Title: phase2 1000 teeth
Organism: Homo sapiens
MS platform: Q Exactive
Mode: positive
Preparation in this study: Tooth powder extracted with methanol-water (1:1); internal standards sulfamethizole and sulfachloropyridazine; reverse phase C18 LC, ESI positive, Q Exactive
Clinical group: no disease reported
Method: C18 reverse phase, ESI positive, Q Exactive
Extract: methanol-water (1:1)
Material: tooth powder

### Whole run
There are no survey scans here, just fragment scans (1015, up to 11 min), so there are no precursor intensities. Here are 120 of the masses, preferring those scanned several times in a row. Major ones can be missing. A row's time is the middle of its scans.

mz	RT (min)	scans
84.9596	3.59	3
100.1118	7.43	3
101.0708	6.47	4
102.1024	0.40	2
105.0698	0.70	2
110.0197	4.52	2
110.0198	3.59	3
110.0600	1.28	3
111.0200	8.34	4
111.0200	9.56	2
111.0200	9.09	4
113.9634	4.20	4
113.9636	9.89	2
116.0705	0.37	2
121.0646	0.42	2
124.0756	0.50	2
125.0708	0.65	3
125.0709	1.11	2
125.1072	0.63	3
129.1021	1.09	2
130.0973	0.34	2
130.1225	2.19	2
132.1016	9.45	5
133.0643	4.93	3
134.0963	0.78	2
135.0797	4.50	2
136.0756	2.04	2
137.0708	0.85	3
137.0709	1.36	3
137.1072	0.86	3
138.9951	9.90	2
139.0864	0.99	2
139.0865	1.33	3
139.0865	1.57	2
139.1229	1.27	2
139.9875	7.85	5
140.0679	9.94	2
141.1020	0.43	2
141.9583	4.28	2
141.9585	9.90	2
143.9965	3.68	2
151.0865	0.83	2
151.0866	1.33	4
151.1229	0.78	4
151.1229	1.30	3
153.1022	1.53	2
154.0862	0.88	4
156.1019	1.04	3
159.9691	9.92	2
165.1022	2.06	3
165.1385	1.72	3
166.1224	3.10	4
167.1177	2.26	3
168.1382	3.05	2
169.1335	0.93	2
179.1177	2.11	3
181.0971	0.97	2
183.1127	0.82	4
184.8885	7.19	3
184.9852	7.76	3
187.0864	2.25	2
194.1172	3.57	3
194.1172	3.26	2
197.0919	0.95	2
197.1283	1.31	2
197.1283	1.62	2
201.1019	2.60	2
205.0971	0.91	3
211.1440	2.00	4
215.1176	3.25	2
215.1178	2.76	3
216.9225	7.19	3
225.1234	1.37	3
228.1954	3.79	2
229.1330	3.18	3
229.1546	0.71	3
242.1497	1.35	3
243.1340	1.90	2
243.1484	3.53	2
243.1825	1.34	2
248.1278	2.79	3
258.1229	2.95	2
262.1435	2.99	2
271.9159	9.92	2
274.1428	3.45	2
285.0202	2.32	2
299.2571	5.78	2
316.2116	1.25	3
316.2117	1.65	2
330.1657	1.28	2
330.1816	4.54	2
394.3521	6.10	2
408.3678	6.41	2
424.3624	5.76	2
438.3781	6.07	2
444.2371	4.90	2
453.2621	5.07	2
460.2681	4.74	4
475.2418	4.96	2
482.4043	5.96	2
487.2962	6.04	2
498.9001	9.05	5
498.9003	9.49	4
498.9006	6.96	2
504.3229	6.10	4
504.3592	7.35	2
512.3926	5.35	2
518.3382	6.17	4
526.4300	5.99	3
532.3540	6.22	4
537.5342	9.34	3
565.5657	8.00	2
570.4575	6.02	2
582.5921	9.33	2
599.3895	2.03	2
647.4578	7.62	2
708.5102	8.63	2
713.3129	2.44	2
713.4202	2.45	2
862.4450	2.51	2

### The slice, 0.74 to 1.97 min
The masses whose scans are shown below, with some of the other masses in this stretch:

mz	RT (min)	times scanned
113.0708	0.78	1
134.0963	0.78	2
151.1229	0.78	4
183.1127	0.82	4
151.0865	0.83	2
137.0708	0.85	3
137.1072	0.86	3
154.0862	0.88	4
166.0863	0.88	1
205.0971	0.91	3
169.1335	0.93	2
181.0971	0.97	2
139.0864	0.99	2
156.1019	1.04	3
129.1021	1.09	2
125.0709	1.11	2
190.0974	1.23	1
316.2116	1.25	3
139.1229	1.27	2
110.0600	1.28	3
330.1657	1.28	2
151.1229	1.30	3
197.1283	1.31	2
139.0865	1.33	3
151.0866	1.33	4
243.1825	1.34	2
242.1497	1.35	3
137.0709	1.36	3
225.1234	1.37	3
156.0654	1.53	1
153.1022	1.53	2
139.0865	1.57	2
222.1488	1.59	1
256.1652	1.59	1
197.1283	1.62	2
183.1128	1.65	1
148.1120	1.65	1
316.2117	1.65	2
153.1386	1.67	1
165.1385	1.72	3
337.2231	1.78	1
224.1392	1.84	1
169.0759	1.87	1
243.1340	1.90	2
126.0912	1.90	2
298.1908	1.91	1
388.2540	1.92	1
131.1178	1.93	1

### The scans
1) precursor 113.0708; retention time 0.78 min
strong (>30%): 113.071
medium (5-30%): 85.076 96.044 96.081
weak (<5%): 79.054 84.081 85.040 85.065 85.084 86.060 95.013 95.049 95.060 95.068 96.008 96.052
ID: Losses from the precursor: NH3 to 96.044, H2O to 95.060, CO to 85.076, C2H4 to 85.040. Small ions: 95.060 C5H7N2+, 86.060 C4H8NO+, 85.076 C4H9N2+, 85.065 C5H9O+, 85.040 C3H5N2O+.

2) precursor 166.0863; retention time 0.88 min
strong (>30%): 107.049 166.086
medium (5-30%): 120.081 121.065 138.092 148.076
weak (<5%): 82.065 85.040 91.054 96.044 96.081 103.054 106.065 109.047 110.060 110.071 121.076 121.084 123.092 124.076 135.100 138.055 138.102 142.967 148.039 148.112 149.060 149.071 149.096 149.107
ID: C9H12NO2+; most likely C9H11NO2 as [M+H]+. No structure assigned. Confidence 0.89.
Peaks: 166.086 C9H12NO2+ (precursor) | 148.076 C9H10NO+ loss of H2O | 138.092 C8H12NO+ loss of CO | 121.065 C8H9O+ loss of CH3NO | 120.081 C8H10N+ loss of CH2O2 | 107.049 C7H7O+ loss of C2H5NO

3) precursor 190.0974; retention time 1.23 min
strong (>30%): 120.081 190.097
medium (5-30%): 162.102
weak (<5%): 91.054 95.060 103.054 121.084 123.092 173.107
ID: C10H12N3O+; most likely C10H11N3O as [M+H]+. No structure assigned. Confidence 0.98.
Peaks: 190.097 C10H12N3O+ (precursor) | 162.102 C9H12N3+ loss of CO | 120.081 C8H10N+ loss of C2H2N2O
Structure candidates for C10H11N3O [M+H]+, most likely first: 13% 2-amino-4-benzyl-1,4-dihydroimidazol-5-one, NC1=NC(Cc2ccccc2)C(=O)N1 | 87% not listed

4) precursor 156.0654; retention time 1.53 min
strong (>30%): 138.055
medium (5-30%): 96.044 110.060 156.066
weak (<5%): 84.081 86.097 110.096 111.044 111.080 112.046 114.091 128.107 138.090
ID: C7H10NO3+; most likely C7H9NO3 as [M+H]+. No structure assigned. Confidence 0.96.
Peaks: 156.066 C7H10NO3+ (precursor) | 138.055 C7H8NO2+ loss of H2O | 110.060 C6H8NO+ loss of CH2O2 | 96.044 C5H6NO+ loss of C2H4O2
Structure candidates for C7H9NO3 [M+H]+, most likely first: 21% 3-(5-oxo-1,2-dihydropyrrol-4-yl)propanoic acid, O=C(O)CCC1=CCNC1=O | 5% 3-(5-methyl-1,3-oxazol-4-yl)propanoic acid, Cc1ocnc1CCC(=O)O | 74% not listed

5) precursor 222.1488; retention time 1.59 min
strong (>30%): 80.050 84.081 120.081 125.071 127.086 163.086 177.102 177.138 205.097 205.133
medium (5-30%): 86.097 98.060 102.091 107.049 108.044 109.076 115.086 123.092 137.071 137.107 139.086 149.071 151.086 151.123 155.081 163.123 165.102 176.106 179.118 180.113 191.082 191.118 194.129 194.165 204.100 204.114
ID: Tentative composition C13H20NO2+. This scan alone may not settle the call.

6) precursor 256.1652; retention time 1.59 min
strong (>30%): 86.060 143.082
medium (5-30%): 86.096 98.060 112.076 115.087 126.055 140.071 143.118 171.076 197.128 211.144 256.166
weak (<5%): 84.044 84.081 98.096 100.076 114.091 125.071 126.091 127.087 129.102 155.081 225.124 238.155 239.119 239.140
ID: The ion is C12H22N3O3+. Confidence 0.97. Likely class: Carboxylic acids and derivatives.
Peaks: 256.166 C12H22N3O3+ (precursor) | 238.155 C12H20N3O2+ loss of H2O | 211.144 C11H19N2O2+ loss of CH3NO | 197.128 C10H17N2O2+ loss of C2H5NO | 171.076 C7H11N2O3+ loss of C5H11N | 143.118 C7H15N2O+ | 143.082 C6H11N2O2+ | 140.071 C7H10NO2+ | 129.102 C6H13N2O+ | 126.055 C6H8NO2+ | 115.087 C5H11N2O+ | 112.076 C6H10NO+ | 98.060 C5H8NO+ | 86.096 C5H12N+ | 86.060 C4H8NO+ | 84.081 C5H10N+

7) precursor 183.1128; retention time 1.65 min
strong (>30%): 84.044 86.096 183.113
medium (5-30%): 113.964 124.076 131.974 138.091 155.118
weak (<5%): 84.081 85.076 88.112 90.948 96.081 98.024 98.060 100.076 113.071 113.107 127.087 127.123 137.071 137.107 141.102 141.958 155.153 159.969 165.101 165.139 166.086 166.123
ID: Tentative composition C9H15N2O2+. Confidence 0.59.
Peaks: 183.113 C9H15N2O2+ (precursor) | 155.118 C8H15N2O+ loss of CO | 138.091 C8H12NO+ loss of CH3NO | 124.076 C7H10NO+ loss of C2H5NO | 86.096 C5H12N+ loss of C4H3NO2 | 84.044 C4H6NO+ loss of C5H9NO

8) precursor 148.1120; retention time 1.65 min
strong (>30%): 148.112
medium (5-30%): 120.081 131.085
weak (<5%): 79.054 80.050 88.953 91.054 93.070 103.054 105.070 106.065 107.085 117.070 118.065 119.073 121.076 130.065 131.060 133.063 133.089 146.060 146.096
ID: The ion is C10H14N+. Confidence 1.00.
Peaks: 148.112 C10H14N+ (precursor) | 131.085 C10H11+ loss of NH3 | 120.081 C8H10N+ loss of C2H4 | 119.073 C8H9N+• | 118.065 C8H8N+ loss of C2H6 | 117.070 C9H9+ loss of CH5N | 107.085 C8H11+ loss of C2H3N | 106.065 C7H8N+ loss of C3H6 | 105.070 C8H9+ loss of C2H5N | 103.054 C8H7+ loss of C2H7N | 93.070 C7H9+ loss of C3H5N | 91.054 C7H7+ loss of C3H7N | 80.050 C5H6N+ loss of C5H8 | 79.054 C6H7+ loss of C4H7N

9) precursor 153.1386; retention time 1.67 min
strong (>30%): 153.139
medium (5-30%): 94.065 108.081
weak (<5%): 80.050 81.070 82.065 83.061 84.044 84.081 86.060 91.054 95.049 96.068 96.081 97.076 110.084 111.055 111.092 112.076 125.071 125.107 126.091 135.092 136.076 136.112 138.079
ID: The ion is C9H17N2+. Confidence 1.00.
Peaks: 153.139 C9H17N2+ (precursor) | 136.112 C9H14N+ loss of NH3 | 125.107 C7H13N2+ loss of C2H4 | 111.092 C6H11N2+ loss of C3H6 | 108.081 C7H10N+ loss of C2H7N | 97.076 C5H9N2+ loss of C4H8 | 96.081 C6H10N+ loss of C3H7N | 94.065 C6H8N+ loss of C3H9N | 84.081 C5H10N+ loss of C4H7N | 83.061 C4H7N2+ loss of C5H10 | 82.065 C5H8N+ loss of C4H9N | 81.070 C6H9+ loss of C3H8N2 | 80.050 C5H6N+ loss of C4H11N

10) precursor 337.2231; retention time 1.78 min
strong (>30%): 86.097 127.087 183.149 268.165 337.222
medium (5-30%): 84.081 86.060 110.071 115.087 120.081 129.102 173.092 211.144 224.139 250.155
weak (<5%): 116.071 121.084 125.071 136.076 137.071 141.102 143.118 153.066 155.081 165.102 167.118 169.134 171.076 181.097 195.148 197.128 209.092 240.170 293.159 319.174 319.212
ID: Tentative formulas, best first: C17H29N4O3+, score 0.84. Top candidate: [M+H]+ of C17H28N4O3. Assuming C17H29N4O3+: peaks explained: 268.165 C13H22N3O3+, 250.155 C13H20N3O2+, 224.139 C11H18N3O2+, 211.144 C11H19N2O2+, 195.148 C11H19N2O+, 183.149 C10H19N2O+, 181.097 C9H13N2O2+, 173.092 C7H13N2O3+, 169.134 C9H17N2O+, 167.118 C9H15N2O+, 155.081 C7H11N2O2+, 129.102 C6H13N2O+, 127.087 C6H11N2O+, 120.081 C8H10N+, 115.087 C5H11N2O+, 110.071 C5H8N3+, 86.097 C5H12N+, 86.060 C4H8NO+, 84.081 C5H10N+.

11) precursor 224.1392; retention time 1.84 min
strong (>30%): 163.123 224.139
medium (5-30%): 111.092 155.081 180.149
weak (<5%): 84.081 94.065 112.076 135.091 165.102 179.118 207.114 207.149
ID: C11H18N3O2+; most likely C11H17N3O2 as [M+H]+. No structure assigned. This scan alone may not settle the call. Confidence 0.76.
Peaks: 224.139 C11H18N3O2+ (precursor) | 180.149 C10H18N3+ loss of CO2 | 163.123 C10H15N2+ loss of CH3NO2 | 155.081 C7H11N2O2+ loss of C4H7N | 111.092 C6H11N2+

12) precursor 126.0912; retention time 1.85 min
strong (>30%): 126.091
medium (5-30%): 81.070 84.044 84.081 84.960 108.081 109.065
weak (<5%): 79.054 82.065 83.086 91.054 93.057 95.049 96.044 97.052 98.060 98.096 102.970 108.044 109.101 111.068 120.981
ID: The ion is C7H12NO+. Confidence 0.96.
Peaks: 126.091 C7H12NO+ (precursor) | 109.065 C7H9O+ loss of NH3 | 108.081 C7H10N+ loss of H2O | 98.096 C6H12N+ loss of CO | 98.060 C5H8NO+ loss of C2H4 | 95.049 C6H7O+ loss of CH5N | 84.081 C5H10N+ loss of C2H2O | 84.044 C4H6NO+ loss of C3H6 | 83.086 C6H11+ loss of HNCO | 81.070 C6H9+ loss of CH3NO | 79.054 C6H7+ loss of CH5NO

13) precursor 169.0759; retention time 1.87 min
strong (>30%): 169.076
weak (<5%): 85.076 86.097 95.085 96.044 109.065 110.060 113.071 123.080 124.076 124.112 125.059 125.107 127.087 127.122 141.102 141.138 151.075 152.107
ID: Small ions: 95.085 C7H11+, 86.097 C5H12N+.

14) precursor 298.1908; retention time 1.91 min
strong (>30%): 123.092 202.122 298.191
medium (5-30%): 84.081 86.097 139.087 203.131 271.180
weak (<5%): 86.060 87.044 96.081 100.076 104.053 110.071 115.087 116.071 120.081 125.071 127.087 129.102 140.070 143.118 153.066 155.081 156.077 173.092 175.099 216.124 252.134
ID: Tentative composition C18H24N3O+. Confidence 0.85.
Peaks: 298.191 C18H24N3O+ (precursor) | 271.180 C17H23N2O+ loss of HCN | 202.122 C13H16NO+ loss of C5H8N2 | 139.087 C7H11N2O+ | 123.092 C7H11N2+ | 86.097 C5H12N+ | 84.081 C5H10N+

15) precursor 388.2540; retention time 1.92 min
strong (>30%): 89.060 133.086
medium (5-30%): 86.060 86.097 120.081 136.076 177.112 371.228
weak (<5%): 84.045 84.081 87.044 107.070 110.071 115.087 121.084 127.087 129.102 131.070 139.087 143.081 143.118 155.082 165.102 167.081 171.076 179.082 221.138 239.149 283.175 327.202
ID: [M+NH4]+ of C16H34O9, probably Octaethylene glycol, OCCOCCOCCOCCOCCOCCOCCOCCO. Confidence 0.89. Likely class: Organooxygen compounds.
Peaks: 371.228 C16H35O9+ loss of NH3 | 177.112 C8H17O4+ (piece *CCOCCOCCOCCO) | 133.086 C6H13O3+ (piece *CCOCCOCCO) | 89.060 C4H9O2+ (piece *CCOCCO)
Structure candidates for C16H34O9 [M+NH4]+, most likely first: 89% Octaethylene glycol, OCCOCCOCCOCCOCCOCCOCCOCCO | 11% not listed

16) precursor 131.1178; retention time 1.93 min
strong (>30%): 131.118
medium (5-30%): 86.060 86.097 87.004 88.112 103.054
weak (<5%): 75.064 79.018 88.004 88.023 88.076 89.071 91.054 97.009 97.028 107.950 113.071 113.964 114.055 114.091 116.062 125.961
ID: C6H15N2O+; most likely C6H14N2O as [M+H]+. No structure assigned. Confidence 0.97. Likely class: Organic carbonic acids and derivatives.
Peaks: 131.118 C6H15N2O+ (precursor) | 114.091 C6H12NO+ loss of NH3 | 88.112 C5H14N+ loss of HNCO | 86.097 C5H12N+ loss of CH3NO | 86.060 C4H8NO+ loss of C2H7N

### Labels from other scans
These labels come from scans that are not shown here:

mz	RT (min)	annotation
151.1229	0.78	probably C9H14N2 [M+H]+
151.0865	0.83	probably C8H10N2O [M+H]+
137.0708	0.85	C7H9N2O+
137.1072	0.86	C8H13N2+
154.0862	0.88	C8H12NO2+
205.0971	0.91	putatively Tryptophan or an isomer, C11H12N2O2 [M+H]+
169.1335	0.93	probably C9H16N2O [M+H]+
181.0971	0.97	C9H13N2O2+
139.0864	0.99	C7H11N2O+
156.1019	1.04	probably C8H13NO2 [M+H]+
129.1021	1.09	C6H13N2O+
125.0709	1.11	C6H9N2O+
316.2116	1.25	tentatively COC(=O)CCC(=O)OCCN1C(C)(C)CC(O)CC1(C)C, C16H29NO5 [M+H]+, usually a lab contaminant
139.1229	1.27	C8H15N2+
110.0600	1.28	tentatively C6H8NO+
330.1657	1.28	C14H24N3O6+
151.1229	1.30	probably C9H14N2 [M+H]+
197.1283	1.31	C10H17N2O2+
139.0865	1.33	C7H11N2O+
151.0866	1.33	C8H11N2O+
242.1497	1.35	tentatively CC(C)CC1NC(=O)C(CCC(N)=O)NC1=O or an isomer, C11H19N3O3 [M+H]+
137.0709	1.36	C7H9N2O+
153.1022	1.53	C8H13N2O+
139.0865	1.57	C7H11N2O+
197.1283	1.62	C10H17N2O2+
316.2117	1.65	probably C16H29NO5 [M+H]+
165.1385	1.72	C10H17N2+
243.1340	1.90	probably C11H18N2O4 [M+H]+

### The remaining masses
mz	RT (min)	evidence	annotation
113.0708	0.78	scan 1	not assigned
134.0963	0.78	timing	probably [M+H-NH3]+ of the molecule that gives 151.1229 (C9H14N2)
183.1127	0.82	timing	probably [M+NH4]+ of the molecule that gives 166.0863 (C9H11NO2)
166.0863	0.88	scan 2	probably C9H11NO2 [M+H]+
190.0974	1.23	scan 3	probably C10H11N3O [M+H]+
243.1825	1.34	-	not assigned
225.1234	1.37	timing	probably [M+H-NH3]+ of the molecule that gives 242.1497 (tentatively CC(C)CC1NC(=O)C(CCC(N)=O)NC1=O or an isomer)
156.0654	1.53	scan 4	probably C7H9NO3 [M+H]+
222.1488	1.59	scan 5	tentatively C13H20NO2+
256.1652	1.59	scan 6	C12H22N3O3+
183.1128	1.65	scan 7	tentatively C9H15N2O2+
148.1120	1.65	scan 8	C10H14N+
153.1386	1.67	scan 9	C9H17N2+
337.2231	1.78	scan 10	not assigned
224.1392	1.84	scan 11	probably C11H17N3O2 [M+H]+
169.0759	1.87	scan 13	not assigned
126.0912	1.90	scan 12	C7H12NO+
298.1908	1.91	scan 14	tentatively C18H24N3O+
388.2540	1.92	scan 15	likely Octaethylene glycol, C16H34O9 [M+NH4]+, usually a lab contaminant
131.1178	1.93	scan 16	probably C6H14N2O [M+H]+

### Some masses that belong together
- At 0.78 min, 2 masses probably come from one molecule, C9H14N2: 151.1229 [M+H]+ and 134.0963 [M+H-NH3]+.
- At 0.88 min, 2 masses probably come from one molecule, C9H11NO2: 166.0863 [M+H]+ and 183.1127 [M+NH4]+.
- At 1.35 min, 2 masses probably come from one molecule, tentatively CC(C)CC1NC(=O)C(CCC(N)=O)NC1=O or an isomer (C11H19N3O3): 242.1497 [M+H]+ and 225.1234 [M+H-NH3]+.